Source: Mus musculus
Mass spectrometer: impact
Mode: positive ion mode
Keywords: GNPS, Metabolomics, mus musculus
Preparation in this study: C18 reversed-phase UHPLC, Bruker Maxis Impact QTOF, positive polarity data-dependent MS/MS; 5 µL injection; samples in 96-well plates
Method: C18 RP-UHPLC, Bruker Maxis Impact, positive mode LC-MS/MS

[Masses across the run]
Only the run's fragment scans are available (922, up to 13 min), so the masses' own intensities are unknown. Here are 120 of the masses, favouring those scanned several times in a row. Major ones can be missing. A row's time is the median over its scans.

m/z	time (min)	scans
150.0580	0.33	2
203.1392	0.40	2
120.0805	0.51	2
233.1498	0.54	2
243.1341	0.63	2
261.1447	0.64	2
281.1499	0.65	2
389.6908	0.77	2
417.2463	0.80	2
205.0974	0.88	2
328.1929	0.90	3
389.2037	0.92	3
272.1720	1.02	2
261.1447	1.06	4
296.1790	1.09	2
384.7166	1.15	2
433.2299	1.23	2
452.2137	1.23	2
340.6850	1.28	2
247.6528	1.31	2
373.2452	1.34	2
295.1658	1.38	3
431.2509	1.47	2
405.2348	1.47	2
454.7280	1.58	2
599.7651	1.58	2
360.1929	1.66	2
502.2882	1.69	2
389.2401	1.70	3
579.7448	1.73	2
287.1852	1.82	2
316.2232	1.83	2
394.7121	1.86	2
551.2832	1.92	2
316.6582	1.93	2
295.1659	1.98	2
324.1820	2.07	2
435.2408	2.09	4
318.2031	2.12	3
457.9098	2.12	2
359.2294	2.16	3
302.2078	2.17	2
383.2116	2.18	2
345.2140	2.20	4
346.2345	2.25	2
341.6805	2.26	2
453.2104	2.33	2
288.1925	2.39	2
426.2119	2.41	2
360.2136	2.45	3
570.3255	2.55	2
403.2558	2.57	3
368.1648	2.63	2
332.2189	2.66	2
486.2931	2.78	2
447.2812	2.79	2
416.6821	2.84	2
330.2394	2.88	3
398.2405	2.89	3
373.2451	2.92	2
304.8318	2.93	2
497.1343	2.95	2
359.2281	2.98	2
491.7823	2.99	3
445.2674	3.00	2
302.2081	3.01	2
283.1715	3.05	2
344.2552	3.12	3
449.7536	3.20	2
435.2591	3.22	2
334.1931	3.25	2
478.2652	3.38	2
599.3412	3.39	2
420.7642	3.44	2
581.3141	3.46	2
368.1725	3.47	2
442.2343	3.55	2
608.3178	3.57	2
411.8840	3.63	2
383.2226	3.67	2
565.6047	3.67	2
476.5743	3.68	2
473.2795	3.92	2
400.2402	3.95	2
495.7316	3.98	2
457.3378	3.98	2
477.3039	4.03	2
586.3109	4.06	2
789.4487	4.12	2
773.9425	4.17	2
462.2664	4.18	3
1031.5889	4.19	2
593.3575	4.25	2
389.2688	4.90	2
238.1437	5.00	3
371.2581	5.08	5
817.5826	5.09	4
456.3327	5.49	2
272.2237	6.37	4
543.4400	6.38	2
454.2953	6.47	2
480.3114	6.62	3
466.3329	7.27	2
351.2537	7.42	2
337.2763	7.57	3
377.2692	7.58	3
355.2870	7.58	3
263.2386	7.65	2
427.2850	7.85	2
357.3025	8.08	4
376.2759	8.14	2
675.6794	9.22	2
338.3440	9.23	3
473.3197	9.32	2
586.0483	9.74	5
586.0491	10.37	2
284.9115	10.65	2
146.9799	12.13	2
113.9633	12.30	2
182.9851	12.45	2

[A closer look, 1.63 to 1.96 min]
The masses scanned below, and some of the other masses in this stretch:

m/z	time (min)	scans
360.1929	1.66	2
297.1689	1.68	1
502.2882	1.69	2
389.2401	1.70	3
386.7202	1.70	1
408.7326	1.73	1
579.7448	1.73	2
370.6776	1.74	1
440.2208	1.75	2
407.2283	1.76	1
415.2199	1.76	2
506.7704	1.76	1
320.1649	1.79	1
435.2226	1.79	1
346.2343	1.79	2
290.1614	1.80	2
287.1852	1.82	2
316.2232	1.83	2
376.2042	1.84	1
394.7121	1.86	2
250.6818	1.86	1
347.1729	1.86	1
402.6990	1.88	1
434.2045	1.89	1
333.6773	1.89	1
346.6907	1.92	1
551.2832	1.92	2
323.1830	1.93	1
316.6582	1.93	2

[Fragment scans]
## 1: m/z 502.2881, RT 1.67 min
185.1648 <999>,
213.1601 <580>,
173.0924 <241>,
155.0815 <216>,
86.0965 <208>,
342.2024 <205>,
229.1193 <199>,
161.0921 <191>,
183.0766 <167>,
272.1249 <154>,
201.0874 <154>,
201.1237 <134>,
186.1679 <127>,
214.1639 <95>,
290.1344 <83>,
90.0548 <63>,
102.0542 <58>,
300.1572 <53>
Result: Ion C22H40N5O8+, likely [M+H]+ of C22H39N5O8; structure open. Estimated probability 0.96. Class: Polypeptides.
Assigned peaks: 86.0965 C5H12N+ | 90.0548 C3H8NO2+ | 102.0542 C4H8NO2+ | 155.0815 C7H11N2O2+ | 161.0921 C6H13N2O3+ | 173.0924 C7H13N2O3+ | 183.0766 C8H11N2O3+ | 185.1648 C10H21N2O+ | 201.0874 C8H13N2O4+ | 201.1237 C9H17N2O3+ | 213.1601 C11H21N2O2+ | 229.1193 C10H17N2O4+ | 290.1344 C11H20N3O6+ | 300.1572 C13H22N3O5+

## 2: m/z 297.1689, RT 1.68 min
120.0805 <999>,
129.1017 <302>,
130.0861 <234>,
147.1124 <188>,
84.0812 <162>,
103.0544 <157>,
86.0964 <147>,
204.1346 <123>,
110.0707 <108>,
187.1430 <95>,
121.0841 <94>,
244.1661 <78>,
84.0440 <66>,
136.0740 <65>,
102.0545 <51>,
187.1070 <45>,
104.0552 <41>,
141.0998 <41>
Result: Low-mass fragments fit 102.0545 C4H8NO2+, 86.0964 C5H12N+, 84.0812 C5H10N+. Formula: undetermined. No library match.

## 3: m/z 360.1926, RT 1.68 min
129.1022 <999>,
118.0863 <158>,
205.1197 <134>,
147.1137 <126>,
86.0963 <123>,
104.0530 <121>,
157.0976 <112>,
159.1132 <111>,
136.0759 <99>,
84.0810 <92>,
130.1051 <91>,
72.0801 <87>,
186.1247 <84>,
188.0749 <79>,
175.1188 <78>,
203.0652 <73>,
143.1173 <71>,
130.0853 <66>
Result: Ion formula probably C19H26N3O4+. Another ion of the same compound would help confirm this. Estimated probability 0.86.
Assigned peaks: 72.0801 C4H10N+ | 84.0810 C5H10N+ | 86.0963 C5H12N+ | 118.0863 C5H12NO2+ | 143.1173 C7H15N2O+ | 157.0976 C7H13N2O2+ | 159.1132 C7H15N2O2+ | 186.1247 C8H16N3O2+ | 205.1197 C8H17N2O4+

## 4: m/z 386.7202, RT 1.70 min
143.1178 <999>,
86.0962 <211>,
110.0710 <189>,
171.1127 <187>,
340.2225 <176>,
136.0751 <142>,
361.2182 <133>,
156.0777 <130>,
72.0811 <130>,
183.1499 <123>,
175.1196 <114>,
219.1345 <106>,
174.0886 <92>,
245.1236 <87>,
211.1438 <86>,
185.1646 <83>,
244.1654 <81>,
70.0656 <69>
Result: Low-mass fragments fit 86.0962 C5H12N+, 72.0811 C4H10N+, 70.0656 C4H8N+. Formula: undetermined. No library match.

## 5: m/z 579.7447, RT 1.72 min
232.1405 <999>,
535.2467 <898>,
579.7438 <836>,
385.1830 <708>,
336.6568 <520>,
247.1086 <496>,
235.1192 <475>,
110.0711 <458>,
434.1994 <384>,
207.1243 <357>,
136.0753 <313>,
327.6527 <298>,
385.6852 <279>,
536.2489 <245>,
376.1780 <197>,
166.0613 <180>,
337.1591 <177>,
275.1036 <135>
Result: Formula: undetermined. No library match.

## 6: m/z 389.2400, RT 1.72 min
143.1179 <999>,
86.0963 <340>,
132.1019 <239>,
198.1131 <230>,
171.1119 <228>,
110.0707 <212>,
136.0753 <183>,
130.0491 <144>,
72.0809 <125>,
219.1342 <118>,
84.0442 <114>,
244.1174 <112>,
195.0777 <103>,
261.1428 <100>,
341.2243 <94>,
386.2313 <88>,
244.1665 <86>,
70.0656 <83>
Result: Ion formula probably C17H33N4O6+. Estimated probability 0.54.
Assigned peaks: 70.0656 C4H8N+ | 72.0809 C4H10N+ | 84.0442 C4H6NO+ | 86.0963 C5H12N+ | 110.0707 C5H8N3+ | 130.0491 C5H8NO3+ | 132.1019 C6H14NO2+ | 143.1179 C7H15N2O+ | 171.1119 C8H15N2O2+ | 195.0777 C9H11N2O3+ | 198.1131 C10H16NO3+ | 219.1342 C9H19N2O4+ | 244.1174 C11H18NO5+ | 244.1665 C11H22N3O3+ | 261.1428 C11H21N2O5+

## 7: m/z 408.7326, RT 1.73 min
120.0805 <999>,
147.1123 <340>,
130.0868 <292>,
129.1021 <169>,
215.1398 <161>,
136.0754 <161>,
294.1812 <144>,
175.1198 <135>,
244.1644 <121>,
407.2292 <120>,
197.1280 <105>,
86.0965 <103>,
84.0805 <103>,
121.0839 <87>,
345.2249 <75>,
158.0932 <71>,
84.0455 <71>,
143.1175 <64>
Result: Low-mass fragments fit 86.0965 C5H12N+, 84.0805 C5H10N+, 84.0455 C4H6NO+. Formula: undetermined. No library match.

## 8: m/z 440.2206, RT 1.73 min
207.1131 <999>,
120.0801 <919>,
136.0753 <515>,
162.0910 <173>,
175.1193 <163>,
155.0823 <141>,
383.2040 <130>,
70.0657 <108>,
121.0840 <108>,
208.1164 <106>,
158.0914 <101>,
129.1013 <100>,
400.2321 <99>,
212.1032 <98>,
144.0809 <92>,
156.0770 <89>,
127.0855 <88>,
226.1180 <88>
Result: Low-mass fragments fit 70.0657 C4H8N+. Formula: undetermined. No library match.

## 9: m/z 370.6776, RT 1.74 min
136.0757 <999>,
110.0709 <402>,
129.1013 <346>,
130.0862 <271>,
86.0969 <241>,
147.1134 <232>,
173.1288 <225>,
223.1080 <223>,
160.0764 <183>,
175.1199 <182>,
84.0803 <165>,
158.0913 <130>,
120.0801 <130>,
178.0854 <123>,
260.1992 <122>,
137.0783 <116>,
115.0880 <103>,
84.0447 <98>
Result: Low-mass fragments fit 115.0880 C5H11N2O+, 86.0969 C5H12N+, 84.0803 C5H10N+. Formula: undetermined. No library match.

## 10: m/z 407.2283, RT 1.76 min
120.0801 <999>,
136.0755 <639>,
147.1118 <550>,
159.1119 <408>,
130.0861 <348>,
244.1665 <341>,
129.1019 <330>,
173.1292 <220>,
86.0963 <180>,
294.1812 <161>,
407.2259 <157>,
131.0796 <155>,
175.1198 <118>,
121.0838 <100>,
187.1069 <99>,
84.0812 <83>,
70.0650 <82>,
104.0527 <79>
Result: Low-mass fragments fit 131.0796 C5H11N2O2+, 86.0963 C5H12N+, 84.0812 C5H10N+, 70.0650 C4H8N+. Formula: undetermined. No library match.

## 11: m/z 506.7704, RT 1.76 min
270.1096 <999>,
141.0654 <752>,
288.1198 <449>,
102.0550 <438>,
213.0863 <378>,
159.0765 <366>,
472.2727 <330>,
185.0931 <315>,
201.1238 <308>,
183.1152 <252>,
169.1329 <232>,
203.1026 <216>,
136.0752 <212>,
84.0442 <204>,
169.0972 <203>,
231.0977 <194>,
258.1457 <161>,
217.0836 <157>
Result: Low-mass fragments fit 102.0550 C4H8NO2+. Formula: undetermined. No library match.

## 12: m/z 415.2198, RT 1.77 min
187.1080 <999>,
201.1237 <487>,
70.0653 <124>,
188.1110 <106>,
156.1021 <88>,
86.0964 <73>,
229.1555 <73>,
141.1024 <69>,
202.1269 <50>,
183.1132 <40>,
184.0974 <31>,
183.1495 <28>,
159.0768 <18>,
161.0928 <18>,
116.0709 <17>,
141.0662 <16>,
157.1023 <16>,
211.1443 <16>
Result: Ion C18H31N4O7+, likely [M+H]+ of C18H30N4O7; structure open. Estimated probability 0.99. Class: Polypeptides.
Candidates for C18H30N4O7 [M+H]+, with the chance of each: CCC(C)C(NC(=O)C(N)CC(=O)O)C(=O)N1CCCC1C(=O)NC(C)C(=O)O (in silico): 8% | CC(C)CC(NC(=O)C(N)CC(=O)O)C(=O)N1CCCC1C(=O)NC(C)C(=O)O (in silico): 4% | none of these: 88%
Assigned peaks: 70.0653 C4H8N+ | 86.0964 C5H12N+ | 141.1024 C7H13N2O+ | 156.1021 C8H14NO2+ | 183.1132 C9H15N2O2+ | 187.1080 C8H15N2O3+ | 201.1237 C9H17N2O3+ | 229.1555 C11H21N2O3+

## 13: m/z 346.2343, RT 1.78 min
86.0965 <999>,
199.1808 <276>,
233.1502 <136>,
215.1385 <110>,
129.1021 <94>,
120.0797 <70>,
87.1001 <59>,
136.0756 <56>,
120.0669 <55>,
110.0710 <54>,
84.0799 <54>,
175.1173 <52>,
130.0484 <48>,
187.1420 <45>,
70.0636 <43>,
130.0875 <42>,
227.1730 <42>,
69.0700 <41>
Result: Low-mass fragments fit 86.0965 C5H12N+, 84.0799 C5H10N+. Candidate ion formulas, none certain: C16H32N3O5+ 0.29. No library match.

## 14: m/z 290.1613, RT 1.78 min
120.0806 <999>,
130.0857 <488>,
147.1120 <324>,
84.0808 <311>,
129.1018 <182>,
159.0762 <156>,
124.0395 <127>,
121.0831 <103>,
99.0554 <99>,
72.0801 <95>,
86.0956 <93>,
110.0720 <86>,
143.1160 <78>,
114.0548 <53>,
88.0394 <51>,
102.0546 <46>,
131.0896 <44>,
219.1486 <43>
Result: Low-mass fragments fit 88.0394 C3H6NO2+, 86.0956 C5H12N+, 84.0808 C5H10N+, 72.0801 C4H10N+. Formula: undetermined. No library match.

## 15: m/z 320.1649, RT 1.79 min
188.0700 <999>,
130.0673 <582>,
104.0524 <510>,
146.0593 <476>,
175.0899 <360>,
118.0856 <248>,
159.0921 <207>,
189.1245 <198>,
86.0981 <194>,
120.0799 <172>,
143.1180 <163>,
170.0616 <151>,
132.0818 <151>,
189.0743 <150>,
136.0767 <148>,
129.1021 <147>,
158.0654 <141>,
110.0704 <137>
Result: Low-mass fragments fit 118.0856 C5H12NO2+, 86.0981 C5H12N+. Formula: undetermined. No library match.

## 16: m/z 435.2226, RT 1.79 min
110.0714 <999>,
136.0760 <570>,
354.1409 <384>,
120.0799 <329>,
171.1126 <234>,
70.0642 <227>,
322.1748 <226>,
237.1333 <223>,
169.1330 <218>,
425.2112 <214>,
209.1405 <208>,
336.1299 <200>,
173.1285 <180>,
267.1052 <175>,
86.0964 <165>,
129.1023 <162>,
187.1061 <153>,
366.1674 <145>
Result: Ion C21H31N4O6+, likely [M+H]+ of C21H30N4O6; structure open. Estimated probability 0.91. Class: Polypeptides. A better scan would help confirm this.
Candidates for C21H30N4O6 [M+H]+, with the chance of each: CC(NC(=O)C1CCCN1C(=O)C(NC(=O)C(N)Cc1ccccc1)C(C)O)C(=O)O (in silico): 19% | none of these: 81%
Assigned peaks: 70.0642 C4H8N+ | 86.0964 C5H12N+ | 110.0714 C5H8N3+ | 169.1330 C9H17N2O+ | 171.1126 C8H15N2O2+ | 173.1285 C8H17N2O2+ | 187.1061 C8H15N2O3+ | 322.1748 C16H24N3O4+ | 354.1409 C19H20N3O4+ | 366.1674 C17H24N3O6+ loss of C4H7N

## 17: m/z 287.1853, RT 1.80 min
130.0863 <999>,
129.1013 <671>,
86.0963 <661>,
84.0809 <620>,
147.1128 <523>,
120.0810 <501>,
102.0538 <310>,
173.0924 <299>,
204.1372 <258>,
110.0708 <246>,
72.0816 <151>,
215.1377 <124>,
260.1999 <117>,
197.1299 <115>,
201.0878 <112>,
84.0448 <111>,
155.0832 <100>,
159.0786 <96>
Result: Low-mass fragments fit 86.0963 C5H12N+, 84.0809 C5H10N+, 84.0448 C4H6NO+, 72.0816 C4H10N+. Formula: undetermined. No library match.

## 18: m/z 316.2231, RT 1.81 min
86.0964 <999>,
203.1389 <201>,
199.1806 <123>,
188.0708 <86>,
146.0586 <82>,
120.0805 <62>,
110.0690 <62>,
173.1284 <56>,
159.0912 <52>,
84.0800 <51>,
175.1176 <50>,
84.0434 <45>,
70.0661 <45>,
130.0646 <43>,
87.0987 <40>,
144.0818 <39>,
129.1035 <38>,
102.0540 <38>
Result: Ion C15H30N3O4+, likely [M+H]+ of C15H29N3O4; structure open. Estimated probability 0.95.
Candidates for C15H29N3O4 [M+H]+, with the chance of each: Leu-Leu-Ala, CC(C)CC(N)C(=O)NC(CC(C)C)C(=O)NC(C)C(=O)O: 6% | Leu-Ala-Leu, CC(C)CC(N)C(=O)NC(C)C(=O)NC(CC(C)C)C(=O)O: 5% | Leu-Ile-Ala, CCC(C)C(NC(=O)C(N)CC(C)C)C(=O)NC(C)C(=O)O: 4% | none of these: 85%
Assigned peaks: 70.0661 C4H8N+ | 84.0434 C4H6NO+ | 84.0800 C5H10N+ | 86.0964 C5H12N+ | 130.0646 C9H8N+ | 146.0586 C9H8NO+ | 159.0912 C10H11N2+ | 173.1284 C8H17N2O2+ | 199.1806 C11H23N2O+ | 203.1389 C9H19N2O3+

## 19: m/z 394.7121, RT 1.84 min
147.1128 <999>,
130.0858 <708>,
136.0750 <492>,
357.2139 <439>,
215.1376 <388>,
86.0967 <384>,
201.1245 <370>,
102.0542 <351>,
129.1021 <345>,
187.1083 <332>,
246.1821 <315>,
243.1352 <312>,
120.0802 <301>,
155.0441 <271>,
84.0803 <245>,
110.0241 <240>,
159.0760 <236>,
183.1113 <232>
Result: Low-mass fragments fit 110.0241 C5H4NO2+, 102.0542 C4H8NO2+, 86.0967 C5H12N+, 84.0803 C5H10N+. Formula: undetermined. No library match.

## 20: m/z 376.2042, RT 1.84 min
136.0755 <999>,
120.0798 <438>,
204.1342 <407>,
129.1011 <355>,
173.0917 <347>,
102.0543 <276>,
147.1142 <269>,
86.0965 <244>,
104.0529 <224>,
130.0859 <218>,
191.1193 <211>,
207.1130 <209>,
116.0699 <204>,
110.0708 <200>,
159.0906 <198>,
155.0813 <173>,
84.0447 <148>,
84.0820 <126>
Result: Ion C16H30N3O7+, likely [M+H]+ of C16H29N3O7; structure open. A better scan would help confirm this. Estimated probability 0.76.
Assigned peaks: 84.0447 C4H6NO+ | 84.0820 C5H10N+ | 86.0965 C5H12N+ | 102.0543 C4H8NO2+ | 110.0708 C5H8N3+ | 116.0699 C5H10NO2+ | 155.0813 C7H11N2O2+ | 159.0906 C10H11N2+ | 173.0917 C7H13N2O3+ | 191.1193 C11H15N2O+ | 204.1342 C8H18N3O3+

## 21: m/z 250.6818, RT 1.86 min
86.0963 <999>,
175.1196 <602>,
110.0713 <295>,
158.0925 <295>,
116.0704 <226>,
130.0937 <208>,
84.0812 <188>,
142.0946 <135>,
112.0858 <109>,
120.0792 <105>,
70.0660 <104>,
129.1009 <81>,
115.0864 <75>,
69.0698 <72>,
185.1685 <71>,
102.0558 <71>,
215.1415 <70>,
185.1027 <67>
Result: Formula: undetermined. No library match.

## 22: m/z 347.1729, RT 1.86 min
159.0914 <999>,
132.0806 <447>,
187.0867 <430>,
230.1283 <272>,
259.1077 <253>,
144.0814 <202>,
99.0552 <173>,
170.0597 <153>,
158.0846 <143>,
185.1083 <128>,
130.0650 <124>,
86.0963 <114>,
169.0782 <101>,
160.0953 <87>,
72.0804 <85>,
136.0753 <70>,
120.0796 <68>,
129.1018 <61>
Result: [M+H]+ of C17H22N4O4; probably CC(N)C(=O)NC(Cc1c[nH]c2ccccc12)C(=O)NC(C)C(=O)O or a near isomer. Estimated probability 0.77.
Assigned peaks: 72.0804 C4H10N+ | 86.0963 C5H12N+ | 99.0552 C4H7N2O+ | 130.0650 C9H8N+ | 132.0806 C9H10N+ | 144.0814 C10H10N+ | 159.0914 C10H11N2+ | 170.0597 C11H8NO+ | 185.1083 C12H13N2+ | 187.0867 C11H11N2O+ | 230.1283 C13H16N3O+ | 259.1077 C14H15N2O3+ loss of C3H8N2O

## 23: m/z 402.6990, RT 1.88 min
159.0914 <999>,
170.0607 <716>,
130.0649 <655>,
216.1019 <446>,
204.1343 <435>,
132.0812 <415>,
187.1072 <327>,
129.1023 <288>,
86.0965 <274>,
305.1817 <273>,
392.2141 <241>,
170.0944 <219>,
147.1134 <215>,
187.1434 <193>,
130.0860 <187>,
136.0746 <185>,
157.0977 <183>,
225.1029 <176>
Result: Low-mass fragments fit 132.0812 C9H10N+, 86.0965 C5H12N+. Formula: undetermined. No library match.

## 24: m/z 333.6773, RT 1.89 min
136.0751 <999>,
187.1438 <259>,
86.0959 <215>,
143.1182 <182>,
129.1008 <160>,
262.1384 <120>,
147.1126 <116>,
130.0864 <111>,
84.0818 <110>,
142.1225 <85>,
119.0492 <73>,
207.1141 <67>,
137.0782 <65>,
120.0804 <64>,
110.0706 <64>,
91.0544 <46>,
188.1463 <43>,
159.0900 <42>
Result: Low-mass fragments fit 86.0959 C5H12N+, 84.0818 C5H10N+. Formula: undetermined. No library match.

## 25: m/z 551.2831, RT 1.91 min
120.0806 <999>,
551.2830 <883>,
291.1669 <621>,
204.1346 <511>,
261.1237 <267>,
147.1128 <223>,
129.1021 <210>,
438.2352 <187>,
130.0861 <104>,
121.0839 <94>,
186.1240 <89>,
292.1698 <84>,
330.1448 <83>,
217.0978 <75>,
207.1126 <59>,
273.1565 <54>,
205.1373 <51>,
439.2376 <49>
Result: Ion C25H39N6O8+, likely [M+H]+ of C25H38N6O8; structure open. Estimated probability 0.98. Class: Polypeptides.
Candidates for C25H38N6O8 [M+H]+, with the chance of each: CC(=O)NC(C)C(=O)NC(Cc1ccccc1)C(=O)NC(CO)C(=O)NCC(=O)NC(CCCCN)C(=O)O (in silico): 23% | none of these: 77%
Assigned peaks: 186.1240 C8H16N3O2+ | 204.1346 C8H18N3O3+ | 207.1126 C11H15N2O2+ | 217.0978 C12H13N2O2+ | 261.1237 C14H17N2O3+ | 438.2352 C20H32N5O6+ | 551.2830 C25H39N6O8+ (precursor)

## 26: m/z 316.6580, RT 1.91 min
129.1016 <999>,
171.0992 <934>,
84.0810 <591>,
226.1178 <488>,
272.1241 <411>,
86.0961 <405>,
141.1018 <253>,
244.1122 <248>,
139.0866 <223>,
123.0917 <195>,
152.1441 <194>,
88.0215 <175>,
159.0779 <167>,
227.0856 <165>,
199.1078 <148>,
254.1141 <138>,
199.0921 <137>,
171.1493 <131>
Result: Low-mass fragments fit 86.0961 C5H12N+, 84.0810 C5H10N+. Formula: undetermined. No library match.

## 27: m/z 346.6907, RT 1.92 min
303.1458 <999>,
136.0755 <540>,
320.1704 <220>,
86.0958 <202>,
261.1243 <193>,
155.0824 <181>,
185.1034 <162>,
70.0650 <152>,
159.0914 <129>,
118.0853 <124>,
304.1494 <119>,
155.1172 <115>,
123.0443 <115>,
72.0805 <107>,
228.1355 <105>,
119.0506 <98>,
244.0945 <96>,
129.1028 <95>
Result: Low-mass fragments fit 118.0853 C5H12NO2+, 86.0958 C5H12N+, 72.0805 C4H10N+, 70.0650 C4H8N+. Formula: undetermined. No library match.

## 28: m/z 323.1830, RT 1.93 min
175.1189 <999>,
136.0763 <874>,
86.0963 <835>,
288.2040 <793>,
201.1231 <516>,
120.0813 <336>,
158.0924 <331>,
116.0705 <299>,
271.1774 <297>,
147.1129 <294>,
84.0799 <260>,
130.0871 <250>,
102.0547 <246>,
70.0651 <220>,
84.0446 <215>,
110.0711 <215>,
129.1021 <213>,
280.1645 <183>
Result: Low-mass fragments fit 116.0705 C5H10NO2+, 102.0547 C4H8NO2+, 86.0963 C5H12N+, 84.0799 C5H10N+, 70.0651 C4H8N+. Candidate ion formulas, none certain: C13H27N2O7+ 0.09. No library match.

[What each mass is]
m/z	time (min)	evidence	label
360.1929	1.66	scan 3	tentatively C19H26N3O4+
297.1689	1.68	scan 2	not assigned
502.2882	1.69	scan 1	probably C22H39N5O8 [M+H]+
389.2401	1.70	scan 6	tentatively C17H33N4O6+
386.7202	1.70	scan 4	not assigned
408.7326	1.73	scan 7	not assigned
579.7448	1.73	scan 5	not assigned
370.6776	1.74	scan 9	not assigned
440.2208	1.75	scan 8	not assigned
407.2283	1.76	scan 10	not assigned
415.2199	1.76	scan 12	probably C18H30N4O7 [M+H]+
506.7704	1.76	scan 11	not assigned
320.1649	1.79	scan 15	not assigned
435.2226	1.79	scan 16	probably C21H30N4O6 [M+H]+
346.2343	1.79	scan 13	not assigned
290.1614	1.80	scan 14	not assigned
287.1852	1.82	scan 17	not assigned
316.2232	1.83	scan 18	probably C15H29N3O4 [M+H]+
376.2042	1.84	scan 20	probably C16H29N3O7 [M+H]+
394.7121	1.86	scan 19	not assigned
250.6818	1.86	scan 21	not assigned
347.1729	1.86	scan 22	likely CC(N)C(=O)NC(Cc1c[nH]c2ccccc12)C(=O)NC(C)C(=O)O or an isomer, C17H22N4O4 [M+H]+
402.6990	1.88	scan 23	not assigned
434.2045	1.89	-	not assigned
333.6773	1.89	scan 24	not assigned
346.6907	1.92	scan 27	not assigned
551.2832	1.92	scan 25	probably C25H38N6O8 [M+H]+
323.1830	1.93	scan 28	not assigned
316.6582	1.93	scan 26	not assigned